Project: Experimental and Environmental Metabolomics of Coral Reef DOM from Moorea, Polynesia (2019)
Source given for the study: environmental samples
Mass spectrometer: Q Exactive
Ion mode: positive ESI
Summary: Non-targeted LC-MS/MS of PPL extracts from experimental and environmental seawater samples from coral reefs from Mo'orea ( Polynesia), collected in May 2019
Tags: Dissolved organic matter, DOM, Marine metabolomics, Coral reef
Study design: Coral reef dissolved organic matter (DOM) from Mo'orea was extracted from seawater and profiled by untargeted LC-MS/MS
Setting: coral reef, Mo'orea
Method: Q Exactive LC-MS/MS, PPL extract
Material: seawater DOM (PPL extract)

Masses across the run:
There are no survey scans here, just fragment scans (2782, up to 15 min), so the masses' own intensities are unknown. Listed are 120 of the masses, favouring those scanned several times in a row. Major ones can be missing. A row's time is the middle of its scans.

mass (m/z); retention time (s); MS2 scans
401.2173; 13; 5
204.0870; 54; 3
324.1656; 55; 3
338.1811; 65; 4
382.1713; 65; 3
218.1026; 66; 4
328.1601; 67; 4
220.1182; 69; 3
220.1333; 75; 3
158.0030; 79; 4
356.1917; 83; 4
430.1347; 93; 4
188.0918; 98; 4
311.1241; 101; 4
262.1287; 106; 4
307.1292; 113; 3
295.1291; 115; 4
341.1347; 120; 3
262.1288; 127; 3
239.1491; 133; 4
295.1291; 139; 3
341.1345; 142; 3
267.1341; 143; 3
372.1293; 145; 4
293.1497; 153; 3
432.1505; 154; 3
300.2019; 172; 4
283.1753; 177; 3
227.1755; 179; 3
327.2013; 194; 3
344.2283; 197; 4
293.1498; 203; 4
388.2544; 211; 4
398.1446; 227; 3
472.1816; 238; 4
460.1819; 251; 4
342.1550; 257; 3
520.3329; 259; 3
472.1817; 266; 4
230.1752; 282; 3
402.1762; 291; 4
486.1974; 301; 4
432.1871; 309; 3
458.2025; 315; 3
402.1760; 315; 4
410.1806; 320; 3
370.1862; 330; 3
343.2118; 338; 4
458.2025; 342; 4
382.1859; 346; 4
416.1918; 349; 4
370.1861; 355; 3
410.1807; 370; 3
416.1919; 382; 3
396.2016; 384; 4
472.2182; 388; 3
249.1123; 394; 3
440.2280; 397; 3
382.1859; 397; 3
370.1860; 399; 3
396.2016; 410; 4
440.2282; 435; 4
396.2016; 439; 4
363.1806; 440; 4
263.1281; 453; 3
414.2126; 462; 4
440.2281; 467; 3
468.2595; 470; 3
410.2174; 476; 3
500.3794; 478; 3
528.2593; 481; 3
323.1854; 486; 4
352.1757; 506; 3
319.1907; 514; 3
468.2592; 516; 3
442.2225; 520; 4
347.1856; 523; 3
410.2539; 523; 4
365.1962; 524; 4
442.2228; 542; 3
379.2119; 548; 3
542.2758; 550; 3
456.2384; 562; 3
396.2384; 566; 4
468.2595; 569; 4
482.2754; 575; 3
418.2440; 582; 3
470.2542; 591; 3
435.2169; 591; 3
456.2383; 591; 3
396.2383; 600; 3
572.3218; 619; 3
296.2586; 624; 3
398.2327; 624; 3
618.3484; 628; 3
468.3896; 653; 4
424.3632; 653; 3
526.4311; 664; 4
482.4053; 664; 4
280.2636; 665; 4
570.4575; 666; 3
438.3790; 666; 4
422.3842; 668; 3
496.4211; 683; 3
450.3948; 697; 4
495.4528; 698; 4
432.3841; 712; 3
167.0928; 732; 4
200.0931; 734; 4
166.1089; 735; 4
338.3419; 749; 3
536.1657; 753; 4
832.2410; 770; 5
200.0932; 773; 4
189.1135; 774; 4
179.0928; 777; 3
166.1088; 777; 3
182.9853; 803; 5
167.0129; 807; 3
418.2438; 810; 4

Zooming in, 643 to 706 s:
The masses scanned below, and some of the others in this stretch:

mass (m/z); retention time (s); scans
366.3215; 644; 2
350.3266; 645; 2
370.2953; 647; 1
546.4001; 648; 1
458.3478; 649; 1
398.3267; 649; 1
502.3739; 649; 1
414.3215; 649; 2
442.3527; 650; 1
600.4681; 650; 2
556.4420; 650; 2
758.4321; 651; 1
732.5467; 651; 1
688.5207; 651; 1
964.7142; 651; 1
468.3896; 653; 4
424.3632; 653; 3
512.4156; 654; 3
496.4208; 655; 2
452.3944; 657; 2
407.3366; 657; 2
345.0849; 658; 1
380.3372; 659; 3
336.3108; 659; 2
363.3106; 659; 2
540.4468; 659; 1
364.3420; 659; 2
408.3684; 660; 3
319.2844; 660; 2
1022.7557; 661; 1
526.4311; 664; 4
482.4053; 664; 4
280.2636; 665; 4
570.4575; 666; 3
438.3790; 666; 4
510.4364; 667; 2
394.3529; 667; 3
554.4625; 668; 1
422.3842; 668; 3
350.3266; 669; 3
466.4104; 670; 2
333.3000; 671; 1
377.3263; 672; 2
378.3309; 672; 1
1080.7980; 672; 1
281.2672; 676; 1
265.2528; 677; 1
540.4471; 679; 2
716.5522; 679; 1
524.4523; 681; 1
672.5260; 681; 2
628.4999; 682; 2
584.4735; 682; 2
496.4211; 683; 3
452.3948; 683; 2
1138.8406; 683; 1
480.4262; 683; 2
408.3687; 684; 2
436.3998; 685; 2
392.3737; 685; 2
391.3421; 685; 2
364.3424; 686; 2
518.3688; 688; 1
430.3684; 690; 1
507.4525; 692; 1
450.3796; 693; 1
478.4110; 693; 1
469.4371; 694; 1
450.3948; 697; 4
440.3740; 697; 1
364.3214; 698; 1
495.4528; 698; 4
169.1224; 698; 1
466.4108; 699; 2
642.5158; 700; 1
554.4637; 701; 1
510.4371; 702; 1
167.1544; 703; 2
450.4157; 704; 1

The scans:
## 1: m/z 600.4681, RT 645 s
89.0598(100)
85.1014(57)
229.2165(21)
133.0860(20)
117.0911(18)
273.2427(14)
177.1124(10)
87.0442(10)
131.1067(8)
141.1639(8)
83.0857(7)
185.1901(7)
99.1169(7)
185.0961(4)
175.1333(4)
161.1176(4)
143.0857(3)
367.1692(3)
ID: Likely Polidocanol, CCCCCCCCCCCCOCCOCCOCCOCCOCCOCCOCCOCCOCCO or a close isomer (C30H62O10, [M+NH4]+). Confidence 0.86.

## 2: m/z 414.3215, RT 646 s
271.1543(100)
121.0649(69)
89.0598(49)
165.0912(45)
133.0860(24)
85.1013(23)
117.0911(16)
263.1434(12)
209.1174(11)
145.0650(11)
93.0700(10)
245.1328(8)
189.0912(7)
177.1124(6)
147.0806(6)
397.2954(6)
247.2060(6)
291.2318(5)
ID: Likely formula C23H40O5 ([M+NH4]+, ion C23H44NO5+). Confidence 0.98.

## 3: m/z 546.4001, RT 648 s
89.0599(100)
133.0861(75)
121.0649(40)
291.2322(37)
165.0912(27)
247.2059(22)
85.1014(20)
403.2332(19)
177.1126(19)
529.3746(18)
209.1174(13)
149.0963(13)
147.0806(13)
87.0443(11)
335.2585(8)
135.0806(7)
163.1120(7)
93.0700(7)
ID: Neutral losses: NH3 to 529.3746. [M+NH4]+ of C29H52O8; a weak lead is CCCCCCCCCc1ccc(OCCOCCOCCOCCOCCOCCOCCO)cc1 or something close to it. Confidence 0.52.
Structure candidates for C29H52O8 [M+NH4]+, most likely first: CCCCCCCCCc1ccc(OCCOCCOCCOCCOCCOCCOCCO)cc1: 0.22; CCCCCCC(C)(C)c1ccc(OCCOCCOCCOCCOCCOCCOCCO)cc1: 0.18; other: 0.60

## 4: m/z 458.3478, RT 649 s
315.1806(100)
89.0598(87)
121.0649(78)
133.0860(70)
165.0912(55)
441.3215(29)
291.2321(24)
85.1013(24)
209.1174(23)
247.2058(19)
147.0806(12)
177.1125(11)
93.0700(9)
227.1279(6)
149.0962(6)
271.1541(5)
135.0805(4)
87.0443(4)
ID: Neutral losses: NH3 to 441.3215. Likely formula C25H44O6 ([M+NH4]+, ion C25H48NO6+). Confidence 1.00.
Structure candidates for C25H44O6 [M+NH4]+, most likely first: CCCCCCC(C)(C)c1ccc(OCCOCCOCCOCCOCCO)cc1: 0.28; CCCCCCCCCc1ccc(OCCOCCOCCOCCOCCO)cc1: 0.14; other: 0.58

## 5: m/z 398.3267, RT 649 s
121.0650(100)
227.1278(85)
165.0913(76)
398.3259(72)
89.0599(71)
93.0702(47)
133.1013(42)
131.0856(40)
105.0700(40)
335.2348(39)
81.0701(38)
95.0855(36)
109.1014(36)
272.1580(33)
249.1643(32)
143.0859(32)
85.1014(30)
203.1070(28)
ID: Likely formula C23H40O4 ([M+NH4]+, ion C23H44NO4+). This scan alone may not settle the call. Confidence 0.83.

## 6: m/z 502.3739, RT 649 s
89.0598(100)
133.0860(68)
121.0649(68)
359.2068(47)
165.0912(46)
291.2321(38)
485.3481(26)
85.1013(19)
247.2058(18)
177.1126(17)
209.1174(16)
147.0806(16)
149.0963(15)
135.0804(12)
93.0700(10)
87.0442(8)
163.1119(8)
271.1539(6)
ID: Neutral losses: NH3 to 485.3481. Likely formula C27H48O7 ([M+NH4]+, ion C27H52NO7+). Confidence 1.00. Class: Benzene and substituted derivatives.
Structure candidates for C27H48O7 [M+NH4]+, most likely first: CCCCCCC(C)(C)c1ccc(OCCOCCOCCOCCOCCOCCO)cc1: 0.21; CCCCCCCCCc1ccc(OCCOCCOCCOCCOCCOCCO)cc1: 0.14; other: 0.65

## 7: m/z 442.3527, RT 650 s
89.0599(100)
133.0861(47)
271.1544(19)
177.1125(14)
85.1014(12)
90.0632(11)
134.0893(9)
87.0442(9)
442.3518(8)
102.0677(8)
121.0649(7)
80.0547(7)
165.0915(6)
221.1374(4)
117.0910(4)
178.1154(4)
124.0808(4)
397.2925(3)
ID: Likely formula C25H44O5 ([M+NH4]+, ion C25H48NO5+). Confidence 0.71.

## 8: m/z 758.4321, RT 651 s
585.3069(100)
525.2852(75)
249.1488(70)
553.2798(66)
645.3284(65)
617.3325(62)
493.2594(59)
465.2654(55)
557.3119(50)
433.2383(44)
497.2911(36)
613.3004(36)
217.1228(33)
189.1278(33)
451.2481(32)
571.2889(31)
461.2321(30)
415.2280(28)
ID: No formula scored well. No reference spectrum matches.

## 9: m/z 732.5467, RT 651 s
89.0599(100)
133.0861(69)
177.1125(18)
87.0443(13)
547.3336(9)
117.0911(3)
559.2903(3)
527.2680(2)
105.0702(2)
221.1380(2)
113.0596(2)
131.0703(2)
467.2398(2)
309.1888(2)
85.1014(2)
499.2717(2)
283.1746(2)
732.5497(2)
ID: [M+NH4]+ of C36H74O13; a weak lead is CCCCCCCCCCCCOCCOCCOCCOCCOCCOCCOCCOCCOCCOCCOCCOCCO or something close to it. Confidence 0.51. Class: Organooxygen compounds.

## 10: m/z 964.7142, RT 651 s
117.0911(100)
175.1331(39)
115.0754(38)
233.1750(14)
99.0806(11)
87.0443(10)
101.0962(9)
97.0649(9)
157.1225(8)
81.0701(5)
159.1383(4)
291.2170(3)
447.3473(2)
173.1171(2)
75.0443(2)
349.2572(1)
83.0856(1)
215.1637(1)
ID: Likely CC(O)COC(C)COC(C)COC(C)COC(C)COC(C)COC(C)COC(C)COC(C)COC(C)COC(C)COC(C)COC(C)COC(C)COC(C)COC(C)CO (C48H98O17, [M+NH4]+). Confidence 0.71. Class: Organooxygen compounds.
Structure candidates for C48H98O17 [M+NH4]+, most likely first: CC(O)COC(C)COC(C)COC(C)COC(C)COC(C)COC(C)COC(C)COC(C)COC(C)COC(C)COC(C)COC(C)COC(C)COC(C)COC(C)CO: 0.71; OCCCOCCCOCCCOCCCOCCCOCCCOCCCOCCCOCCCOCCCOCCCOCCCOCCCOCCCOCCCOCCCO: 0.09; other: 0.20

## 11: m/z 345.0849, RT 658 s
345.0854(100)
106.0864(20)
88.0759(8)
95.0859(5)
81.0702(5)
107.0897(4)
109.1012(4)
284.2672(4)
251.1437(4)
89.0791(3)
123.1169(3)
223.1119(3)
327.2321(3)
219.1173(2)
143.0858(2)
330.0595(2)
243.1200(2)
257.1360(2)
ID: By mass alone: 109.1012 C8H13+, 106.0864 C4H12NO2+, 95.0859 C7H11+, 88.0759 C4H10NO+, 81.0702 C6H9+. Ranked ion formulas (unconfirmed): C13H18N2O7P+, score 0.24. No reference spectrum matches.

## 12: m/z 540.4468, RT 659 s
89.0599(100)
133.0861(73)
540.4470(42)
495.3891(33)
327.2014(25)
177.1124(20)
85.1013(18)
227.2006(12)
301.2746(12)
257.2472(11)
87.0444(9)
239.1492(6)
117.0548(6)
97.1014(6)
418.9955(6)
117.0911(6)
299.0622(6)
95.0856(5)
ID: Neutral losses: C2H7N to 495.3891. [M+NH4]+ of C28H58O8; a weak lead is CCCCCCCCCCCCCCOCCOCCOCCOCCOCCOCCOCCO or something close to it. Confidence 0.52. Class: Organooxygen compounds.
Structure candidates for C28H58O8 [M+NH4]+, most likely first: CCCCCCCCCCCCCCOCCOCCOCCOCCOCCOCCOCCO: 0.42; other: 0.58

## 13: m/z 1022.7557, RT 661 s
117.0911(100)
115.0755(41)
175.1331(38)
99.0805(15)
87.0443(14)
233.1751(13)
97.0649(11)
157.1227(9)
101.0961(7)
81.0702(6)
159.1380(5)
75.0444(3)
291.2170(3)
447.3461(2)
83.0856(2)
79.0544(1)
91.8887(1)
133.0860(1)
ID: [M+NH4]+ of C51H104O18; best candidate, uncertain: CC(O)COC(C)COC(C)COC(C)COC(C)COC(C)COC(C)COC(C)COC(C)COC(C)COC(C)COC(C)COC(C)COC(C)COC(C)COC(C)COC(C)CO. Confidence 0.61.
Structure candidates for C51H104O18 [M+NH4]+, most likely first: CC(O)COC(C)COC(C)COC(C)COC(C)COC(C)COC(C)COC(C)COC(C)COC(C)COC(C)COC(C)COC(C)COC(C)COC(C)COC(C)COC(C)CO: 0.61; other: 0.39

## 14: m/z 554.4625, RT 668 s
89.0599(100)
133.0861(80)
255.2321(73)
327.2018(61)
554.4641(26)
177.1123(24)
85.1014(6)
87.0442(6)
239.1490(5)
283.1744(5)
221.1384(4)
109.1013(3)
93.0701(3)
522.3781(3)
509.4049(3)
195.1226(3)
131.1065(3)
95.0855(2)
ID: Tentative composition C29H64NO8+. Confidence 0.56.
Structure candidates for C29H60O8 [M+NH4]+, most likely first: CCCCCCCCCCCCCCCOCCOCCOCCOCCOCCOCCOCCO: 0.36; other: 0.64

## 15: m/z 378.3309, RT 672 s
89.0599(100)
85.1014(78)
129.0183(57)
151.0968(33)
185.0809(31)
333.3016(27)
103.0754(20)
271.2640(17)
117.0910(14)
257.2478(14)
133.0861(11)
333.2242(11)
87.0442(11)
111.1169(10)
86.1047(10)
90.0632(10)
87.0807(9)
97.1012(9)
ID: By mass alone: 151.0968 C6H15O4+, 129.0183 C5H5O4+, 103.0754 C5H11O2+, 89.0599 C4H9O2+, 85.1014 C6H13+. Commonly read as 89.0599 (polyethylene glycol unit), though other structures fit. No formula scored well. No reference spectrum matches.

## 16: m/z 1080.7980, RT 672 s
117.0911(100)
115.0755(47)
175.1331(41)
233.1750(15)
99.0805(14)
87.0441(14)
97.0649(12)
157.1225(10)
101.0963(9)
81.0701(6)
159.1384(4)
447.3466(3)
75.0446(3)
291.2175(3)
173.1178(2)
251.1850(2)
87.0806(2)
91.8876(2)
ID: [M+NH4]+ of C54H110O19; best candidate, uncertain: CC(O)COC(C)COC(C)COC(C)COC(C)COC(C)COC(C)COC(C)COC(C)COC(C)COC(C)COC(C)COC(C)COC(C)COC(C)COC(C)COC(C)COC(C)CO. Confidence 0.64. Class: Organooxygen compounds.
Structure candidates for C54H110O19 [M+NH4]+, most likely first: CC(O)COC(C)COC(C)COC(C)COC(C)COC(C)COC(C)COC(C)COC(C)COC(C)COC(C)COC(C)COC(C)COC(C)COC(C)COC(C)COC(C)COC(C)CO: 0.64; other: 0.36

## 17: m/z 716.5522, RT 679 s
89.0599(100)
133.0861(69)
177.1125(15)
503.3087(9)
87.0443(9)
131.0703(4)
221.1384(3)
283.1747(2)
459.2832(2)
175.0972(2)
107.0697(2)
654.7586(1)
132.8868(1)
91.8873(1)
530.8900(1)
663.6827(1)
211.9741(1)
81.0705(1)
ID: Likely formula C36H74O12 ([M+NH4]+, ion C36H78NO12+). Confidence 0.77. Class: Organooxygen compounds.
Structure candidates for C36H74O12 [M+NH4]+, most likely first: CCCCCCCCCCCCCCOCCOCCOCCOCCOCCOCCOCCOCCOCCOCCOCCO: 0.46; other: 0.54

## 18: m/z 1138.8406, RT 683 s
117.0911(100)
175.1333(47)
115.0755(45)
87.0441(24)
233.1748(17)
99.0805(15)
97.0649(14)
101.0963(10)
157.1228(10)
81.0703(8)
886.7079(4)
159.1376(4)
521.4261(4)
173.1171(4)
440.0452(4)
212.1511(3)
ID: [M+NH4]+ of C57H116O20; best candidate, uncertain: CC(O)COC(C)COC(C)COC(C)COC(C)COC(C)COC(C)COC(C)COC(C)COC(C)COC(C)COC(C)COC(C)COC(C)COC(C)COC(C)COC(C)COC(C)COC(C)CO. Confidence 0.61.
Structure candidates for C57H116O20 [M+NH4]+, most likely first: CC(O)COC(C)COC(C)COC(C)COC(C)COC(C)COC(C)COC(C)COC(C)COC(C)COC(C)COC(C)COC(C)COC(C)COC(C)COC(C)COC(C)COC(C)COC(C)CO: 0.61; other: 0.39

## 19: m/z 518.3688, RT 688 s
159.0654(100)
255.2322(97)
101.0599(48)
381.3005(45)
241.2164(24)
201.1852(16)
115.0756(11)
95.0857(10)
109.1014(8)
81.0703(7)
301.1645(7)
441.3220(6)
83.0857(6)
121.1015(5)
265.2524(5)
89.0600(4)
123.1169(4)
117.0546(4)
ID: Likely formula C27H48O8 ([M+NH4]+, ion C27H52NO8+). Confidence 0.99.
Structure candidates for C27H48O8 [M+NH4]+, most likely first: 2,3-diacetyloxypropyl 12-acetyloxyoctadecanoate, CCCCCCC(CCCCCCCCCCC(=O)OCC(COC(C)=O)OC(C)=O)OC(C)=O: 0.08; 2,3-diacetyloxypropyl 9-acetyloxyoctadecanoate, CCCCCCCCCC(CCCCCCCC(=O)OCC(COC(C)=O)OC(C)=O)OC(C)=O: 0.04; other: 0.88

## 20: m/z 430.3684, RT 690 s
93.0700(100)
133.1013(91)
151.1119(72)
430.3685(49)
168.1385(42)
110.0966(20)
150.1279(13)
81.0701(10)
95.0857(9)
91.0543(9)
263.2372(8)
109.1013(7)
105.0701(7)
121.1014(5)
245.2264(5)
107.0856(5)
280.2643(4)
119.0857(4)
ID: Composition C28H48NO2+; not identified further. Confidence 1.00.

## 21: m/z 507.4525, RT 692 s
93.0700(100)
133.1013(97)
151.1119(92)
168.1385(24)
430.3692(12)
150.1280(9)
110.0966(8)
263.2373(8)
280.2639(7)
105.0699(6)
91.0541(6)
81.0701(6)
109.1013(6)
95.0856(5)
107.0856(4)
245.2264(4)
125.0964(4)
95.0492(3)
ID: Composition C31H59N2O3+; not identified further. This ion alone may not settle the call. Confidence 0.91.

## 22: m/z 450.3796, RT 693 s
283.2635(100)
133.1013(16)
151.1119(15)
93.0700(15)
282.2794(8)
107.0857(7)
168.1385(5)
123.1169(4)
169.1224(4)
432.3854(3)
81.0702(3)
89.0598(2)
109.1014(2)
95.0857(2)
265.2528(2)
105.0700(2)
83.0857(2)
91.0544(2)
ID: Likely formula C24H48O6 ([M+NH4]+, ion C24H52NO6+). Much of the strong signal is not assigned to this ion.

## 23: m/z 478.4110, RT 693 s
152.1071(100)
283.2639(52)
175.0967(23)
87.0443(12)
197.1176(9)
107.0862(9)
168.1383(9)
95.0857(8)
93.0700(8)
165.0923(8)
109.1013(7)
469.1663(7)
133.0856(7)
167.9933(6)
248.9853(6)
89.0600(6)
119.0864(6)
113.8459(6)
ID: Composition C26H56NO6+; not identified further. This scan alone may not settle the call. Confidence 0.94.

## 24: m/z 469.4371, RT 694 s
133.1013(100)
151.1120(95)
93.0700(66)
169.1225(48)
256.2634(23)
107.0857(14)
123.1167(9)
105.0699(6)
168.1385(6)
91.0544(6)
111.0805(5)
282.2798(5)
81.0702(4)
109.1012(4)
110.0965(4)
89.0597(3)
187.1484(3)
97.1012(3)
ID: Tentative composition C28H57N2O3+. Confidence 0.51.

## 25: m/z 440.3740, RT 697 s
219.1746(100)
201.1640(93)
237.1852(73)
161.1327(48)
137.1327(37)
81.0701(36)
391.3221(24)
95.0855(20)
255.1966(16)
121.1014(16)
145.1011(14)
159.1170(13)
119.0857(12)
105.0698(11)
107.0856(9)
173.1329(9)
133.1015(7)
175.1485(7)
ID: Composition C26H50NO4+; not identified further. Confidence 0.91.

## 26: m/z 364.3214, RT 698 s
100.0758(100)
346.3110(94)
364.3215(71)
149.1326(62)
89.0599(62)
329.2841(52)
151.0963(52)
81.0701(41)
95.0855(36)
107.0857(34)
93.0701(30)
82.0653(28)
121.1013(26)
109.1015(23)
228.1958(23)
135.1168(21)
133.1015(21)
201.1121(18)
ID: Composition C23H42NO2+; not identified further. Confidence 0.99.

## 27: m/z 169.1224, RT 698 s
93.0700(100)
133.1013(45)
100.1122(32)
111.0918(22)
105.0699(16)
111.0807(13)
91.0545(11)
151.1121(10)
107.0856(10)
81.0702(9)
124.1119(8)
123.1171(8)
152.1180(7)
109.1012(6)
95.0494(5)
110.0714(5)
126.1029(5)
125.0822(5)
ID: Likely formula C10H16O2 ([M+H]+, ion C10H17O2+). Confidence 0.92.

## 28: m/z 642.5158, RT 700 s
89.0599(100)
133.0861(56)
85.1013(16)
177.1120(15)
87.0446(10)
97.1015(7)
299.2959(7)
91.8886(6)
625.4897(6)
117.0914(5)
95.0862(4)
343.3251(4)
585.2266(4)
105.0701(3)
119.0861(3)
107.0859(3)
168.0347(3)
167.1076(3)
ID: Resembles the [M+NH4]+ spectrum of Polidocanol (CCCCCCCCCCCCOCCOCCOCCOCCOCCOCCOCCOCCOCCO, m/z 600.4681); the precursor differs by +C3H6. 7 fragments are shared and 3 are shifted. Likely C33H68O10, observed as [M+NH4]+. The scaffold is a hypothesis.

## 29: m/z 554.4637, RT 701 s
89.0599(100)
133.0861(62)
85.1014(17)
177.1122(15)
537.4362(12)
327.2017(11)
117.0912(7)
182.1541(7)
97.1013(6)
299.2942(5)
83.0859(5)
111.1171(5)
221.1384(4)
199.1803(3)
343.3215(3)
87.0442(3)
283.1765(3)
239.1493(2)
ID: Level 3: related to the [M+NH4]+ ion of Polidocanol, CCCCCCCCCCCCOCCOCCOCCOCCOCCOCCOCCOCCOCCO, with -CH2O2 (-46.0055 Da). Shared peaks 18, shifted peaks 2. So [M+NH4]+ of C29H60O8. The link is tentative.

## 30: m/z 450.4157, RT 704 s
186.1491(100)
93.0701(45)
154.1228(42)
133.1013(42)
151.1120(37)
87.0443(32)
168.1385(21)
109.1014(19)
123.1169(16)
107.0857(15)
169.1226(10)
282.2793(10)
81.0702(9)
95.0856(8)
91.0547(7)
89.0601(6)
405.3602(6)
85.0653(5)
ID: By mass alone: 154.1228 C9H16NO+, 151.1120 C10H15O+, 133.1013 C10H13+, 93.0701 C7H9+, 87.0443 C4H7O2+. No formula scored well. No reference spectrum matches.

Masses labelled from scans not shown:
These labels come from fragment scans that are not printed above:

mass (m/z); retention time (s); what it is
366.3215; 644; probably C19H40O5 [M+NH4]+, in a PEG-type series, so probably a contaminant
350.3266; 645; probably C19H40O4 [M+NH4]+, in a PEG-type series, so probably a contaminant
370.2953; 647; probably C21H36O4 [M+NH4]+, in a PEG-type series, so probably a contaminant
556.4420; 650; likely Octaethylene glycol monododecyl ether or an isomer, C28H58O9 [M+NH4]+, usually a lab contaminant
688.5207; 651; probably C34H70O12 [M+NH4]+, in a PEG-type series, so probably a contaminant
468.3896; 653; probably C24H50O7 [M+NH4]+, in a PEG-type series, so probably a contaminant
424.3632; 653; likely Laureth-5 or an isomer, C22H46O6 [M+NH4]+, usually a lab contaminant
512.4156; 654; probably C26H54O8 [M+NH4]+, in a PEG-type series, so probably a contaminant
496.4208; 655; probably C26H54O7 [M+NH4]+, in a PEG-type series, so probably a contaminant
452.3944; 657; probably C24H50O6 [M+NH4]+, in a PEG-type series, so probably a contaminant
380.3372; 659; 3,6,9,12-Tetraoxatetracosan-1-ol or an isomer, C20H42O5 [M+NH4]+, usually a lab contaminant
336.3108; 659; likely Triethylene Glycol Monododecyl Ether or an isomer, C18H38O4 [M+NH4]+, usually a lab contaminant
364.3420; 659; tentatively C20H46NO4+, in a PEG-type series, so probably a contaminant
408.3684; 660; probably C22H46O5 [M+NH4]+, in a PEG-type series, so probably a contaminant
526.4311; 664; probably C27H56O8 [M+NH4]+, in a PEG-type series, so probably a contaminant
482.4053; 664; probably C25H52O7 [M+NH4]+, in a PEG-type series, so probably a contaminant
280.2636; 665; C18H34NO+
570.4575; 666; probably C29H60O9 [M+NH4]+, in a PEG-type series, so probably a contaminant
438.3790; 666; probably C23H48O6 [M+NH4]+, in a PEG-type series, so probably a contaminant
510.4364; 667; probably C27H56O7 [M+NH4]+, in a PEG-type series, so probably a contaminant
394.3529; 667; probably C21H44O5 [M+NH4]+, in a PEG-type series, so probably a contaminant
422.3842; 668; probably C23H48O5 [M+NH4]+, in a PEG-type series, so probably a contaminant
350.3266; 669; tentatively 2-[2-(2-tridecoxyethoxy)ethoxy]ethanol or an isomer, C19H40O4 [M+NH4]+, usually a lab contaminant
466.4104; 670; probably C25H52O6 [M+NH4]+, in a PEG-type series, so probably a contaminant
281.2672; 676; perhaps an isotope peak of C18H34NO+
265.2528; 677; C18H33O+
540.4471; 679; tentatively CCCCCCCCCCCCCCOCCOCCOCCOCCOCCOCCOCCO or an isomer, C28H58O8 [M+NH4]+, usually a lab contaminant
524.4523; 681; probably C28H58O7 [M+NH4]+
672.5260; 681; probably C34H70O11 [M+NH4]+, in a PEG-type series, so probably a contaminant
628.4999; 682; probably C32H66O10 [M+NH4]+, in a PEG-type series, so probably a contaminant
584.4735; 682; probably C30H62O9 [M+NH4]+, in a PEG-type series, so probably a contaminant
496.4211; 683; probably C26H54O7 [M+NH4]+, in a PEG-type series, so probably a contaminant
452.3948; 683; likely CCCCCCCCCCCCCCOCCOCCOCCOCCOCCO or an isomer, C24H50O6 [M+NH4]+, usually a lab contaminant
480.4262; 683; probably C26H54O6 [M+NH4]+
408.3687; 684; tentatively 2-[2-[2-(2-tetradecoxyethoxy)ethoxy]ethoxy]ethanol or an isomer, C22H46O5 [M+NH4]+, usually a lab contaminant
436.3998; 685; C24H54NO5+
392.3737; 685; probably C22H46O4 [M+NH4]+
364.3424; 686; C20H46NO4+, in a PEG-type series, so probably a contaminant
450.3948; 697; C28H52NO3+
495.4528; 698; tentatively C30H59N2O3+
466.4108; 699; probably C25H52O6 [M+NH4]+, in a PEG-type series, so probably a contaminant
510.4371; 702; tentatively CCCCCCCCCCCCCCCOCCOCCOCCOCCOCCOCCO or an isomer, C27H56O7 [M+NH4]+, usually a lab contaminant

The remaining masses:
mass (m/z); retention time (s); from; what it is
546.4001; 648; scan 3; tentatively CCCCCCCCCc1ccc(OCCOCCOCCOCCOCCOCCOCCO)cc1 or an isomer, C29H52O8 [M+NH4]+, usually a lab contaminant
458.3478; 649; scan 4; probably C25H44O6 [M+NH4]+, in a PEG-type series, so probably a contaminant
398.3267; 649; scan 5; probably C23H40O4 [M+NH4]+
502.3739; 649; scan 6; probably C27H48O7 [M+NH4]+, in a PEG-type series, so probably a contaminant
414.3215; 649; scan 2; probably C23H40O5 [M+NH4]+, in a PEG-type series, so probably a contaminant
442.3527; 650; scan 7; probably C25H44O5 [M+NH4]+
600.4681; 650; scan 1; likely Polidocanol or an isomer, C30H62O10 [M+NH4]+, usually a lab contaminant
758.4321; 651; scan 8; no label
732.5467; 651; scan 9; tentatively CCCCCCCCCCCCOCCOCCOCCOCCOCCOCCOCCOCCOCCOCCOCCOCCO or an isomer, C36H74O13 [M+NH4]+, usually a lab contaminant
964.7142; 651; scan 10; likely CC(O)COC(C)COC(C)COC(C)COC(C)COC(C)COC(C)COC(C)COC(C)COC(C)COC(C)COC(C)COC(C)COC(C)COC(C)COC(C)CO, C48H98O17 [M+NH4]+, usually a lab contaminant
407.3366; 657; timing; probably [M+H]+ of the molecule that gives 424.3632 (likely Laureth-5 or an isomer), usually a lab contaminant
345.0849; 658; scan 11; no label
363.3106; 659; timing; probably [M+H]+ of the molecule that gives 380.3372 (3,6,9,12-Tetraoxatetracosan-1-ol or an isomer), usually a lab contaminant
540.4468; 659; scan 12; tentatively CCCCCCCCCCCCCCOCCOCCOCCOCCOCCOCCOCCO or an isomer, C28H58O8 [M+NH4]+, usually a lab contaminant
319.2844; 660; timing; probably [M+H]+ of the molecule that gives 336.3108 (likely Triethylene Glycol Monododecyl Ether or an isomer), usually a lab contaminant
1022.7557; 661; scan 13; tentatively CC(O)COC(C)COC(C)COC(C)COC(C)COC(C)COC(C)COC(C)COC(C)COC(C)COC(C)COC(C)COC(C)COC(C)COC(C)COC(C)COC(C)CO, C51H104O18 [M+NH4]+, usually a lab contaminant
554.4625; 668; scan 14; tentatively C29H64NO8+, in a PEG-type series, so probably a contaminant
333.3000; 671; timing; probably [M+H]+ of the molecule that gives 350.3266 (tentatively 2-[2-(2-tridecoxyethoxy)ethoxy]ethanol or an isomer), usually a lab contaminant
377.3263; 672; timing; probably [M+H]+ of the molecule that gives 394.3529 (C21H44O5), in a PEG-type series, so probably a contaminant
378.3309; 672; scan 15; no label
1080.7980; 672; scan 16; tentatively CC(O)COC(C)COC(C)COC(C)COC(C)COC(C)COC(C)COC(C)COC(C)COC(C)COC(C)COC(C)COC(C)COC(C)COC(C)COC(C)COC(C)COC(C)CO, C54H110O19 [M+NH4]+, usually a lab contaminant
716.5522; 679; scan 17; probably C36H74O12 [M+NH4]+, in a PEG-type series, so probably a contaminant
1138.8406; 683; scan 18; tentatively CC(O)COC(C)COC(C)COC(C)COC(C)COC(C)COC(C)COC(C)COC(C)COC(C)COC(C)COC(C)COC(C)COC(C)COC(C)COC(C)COC(C)COC(C)COC(C)CO, C57H116O20 [M+NH4]+, usually a lab contaminant
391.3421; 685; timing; probably [M+H]+ of the molecule that gives 408.3687 (C22H46O5), usually a lab contaminant
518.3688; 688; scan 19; probably C27H48O8 [M+NH4]+
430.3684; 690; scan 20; C28H48NO2+
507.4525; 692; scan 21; probably C31H59N2O3+
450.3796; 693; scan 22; probably C24H48O6 [M+NH4]+ (the spectrum may be mixed)
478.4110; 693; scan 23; probably C26H56NO6+
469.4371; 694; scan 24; tentatively C28H57N2O3+
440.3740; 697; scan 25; C26H50NO4+
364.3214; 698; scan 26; C23H42NO2+
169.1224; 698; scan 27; probably C10H16O2 [M+H]+
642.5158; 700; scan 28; probably C33H68O10 [M+NH4]+, in a PEG-type series, so probably a contaminant
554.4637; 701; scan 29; probably C29H60O8 [M+NH4]+, in a PEG-type series, so probably a contaminant
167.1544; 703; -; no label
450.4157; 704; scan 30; no label

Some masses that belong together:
- At 653 s, 2 masses probably come from one molecule, likely Laureth-5 or an isomer (C22H46O6), usually a lab contaminant: 424.3632 [M+NH4]+ and 407.3366 [M+H]+.
- At 659 s, 2 masses probably come from one molecule, 3,6,9,12-Tetraoxatetracosan-1-ol or an isomer (C20H42O5), usually a lab contaminant: 380.3372 [M+NH4]+ and 363.3106 [M+H]+.
- At 659 s, 2 masses probably come from one molecule, likely Triethylene Glycol Monododecyl Ether or an isomer (C18H38O4), usually a lab contaminant: 336.3108 [M+NH4]+ and 319.2844 [M+H]+.
- At 667 s, 2 masses probably come from one molecule, C21H44O5, in a PEG-type series, so probably a contaminant: 394.3529 [M+NH4]+ and 377.3263 [M+H]+.
- At 669 s, 2 masses probably come from one molecule, tentatively 2-[2-(2-tridecoxyethoxy)ethoxy]ethanol or an isomer (C19H40O4), usually a lab contaminant: 350.3266 [M+NH4]+ and 333.3000 [M+H]+.
- At 684 s, 2 masses probably come from one molecule, tentatively 2-[2-[2-(2-tetradecoxyethoxy)ethoxy]ethoxy]ethanol or an isomer (C22H46O5), usually a lab contaminant: 408.3687 [M+NH4]+ and 391.3421 [M+H]+.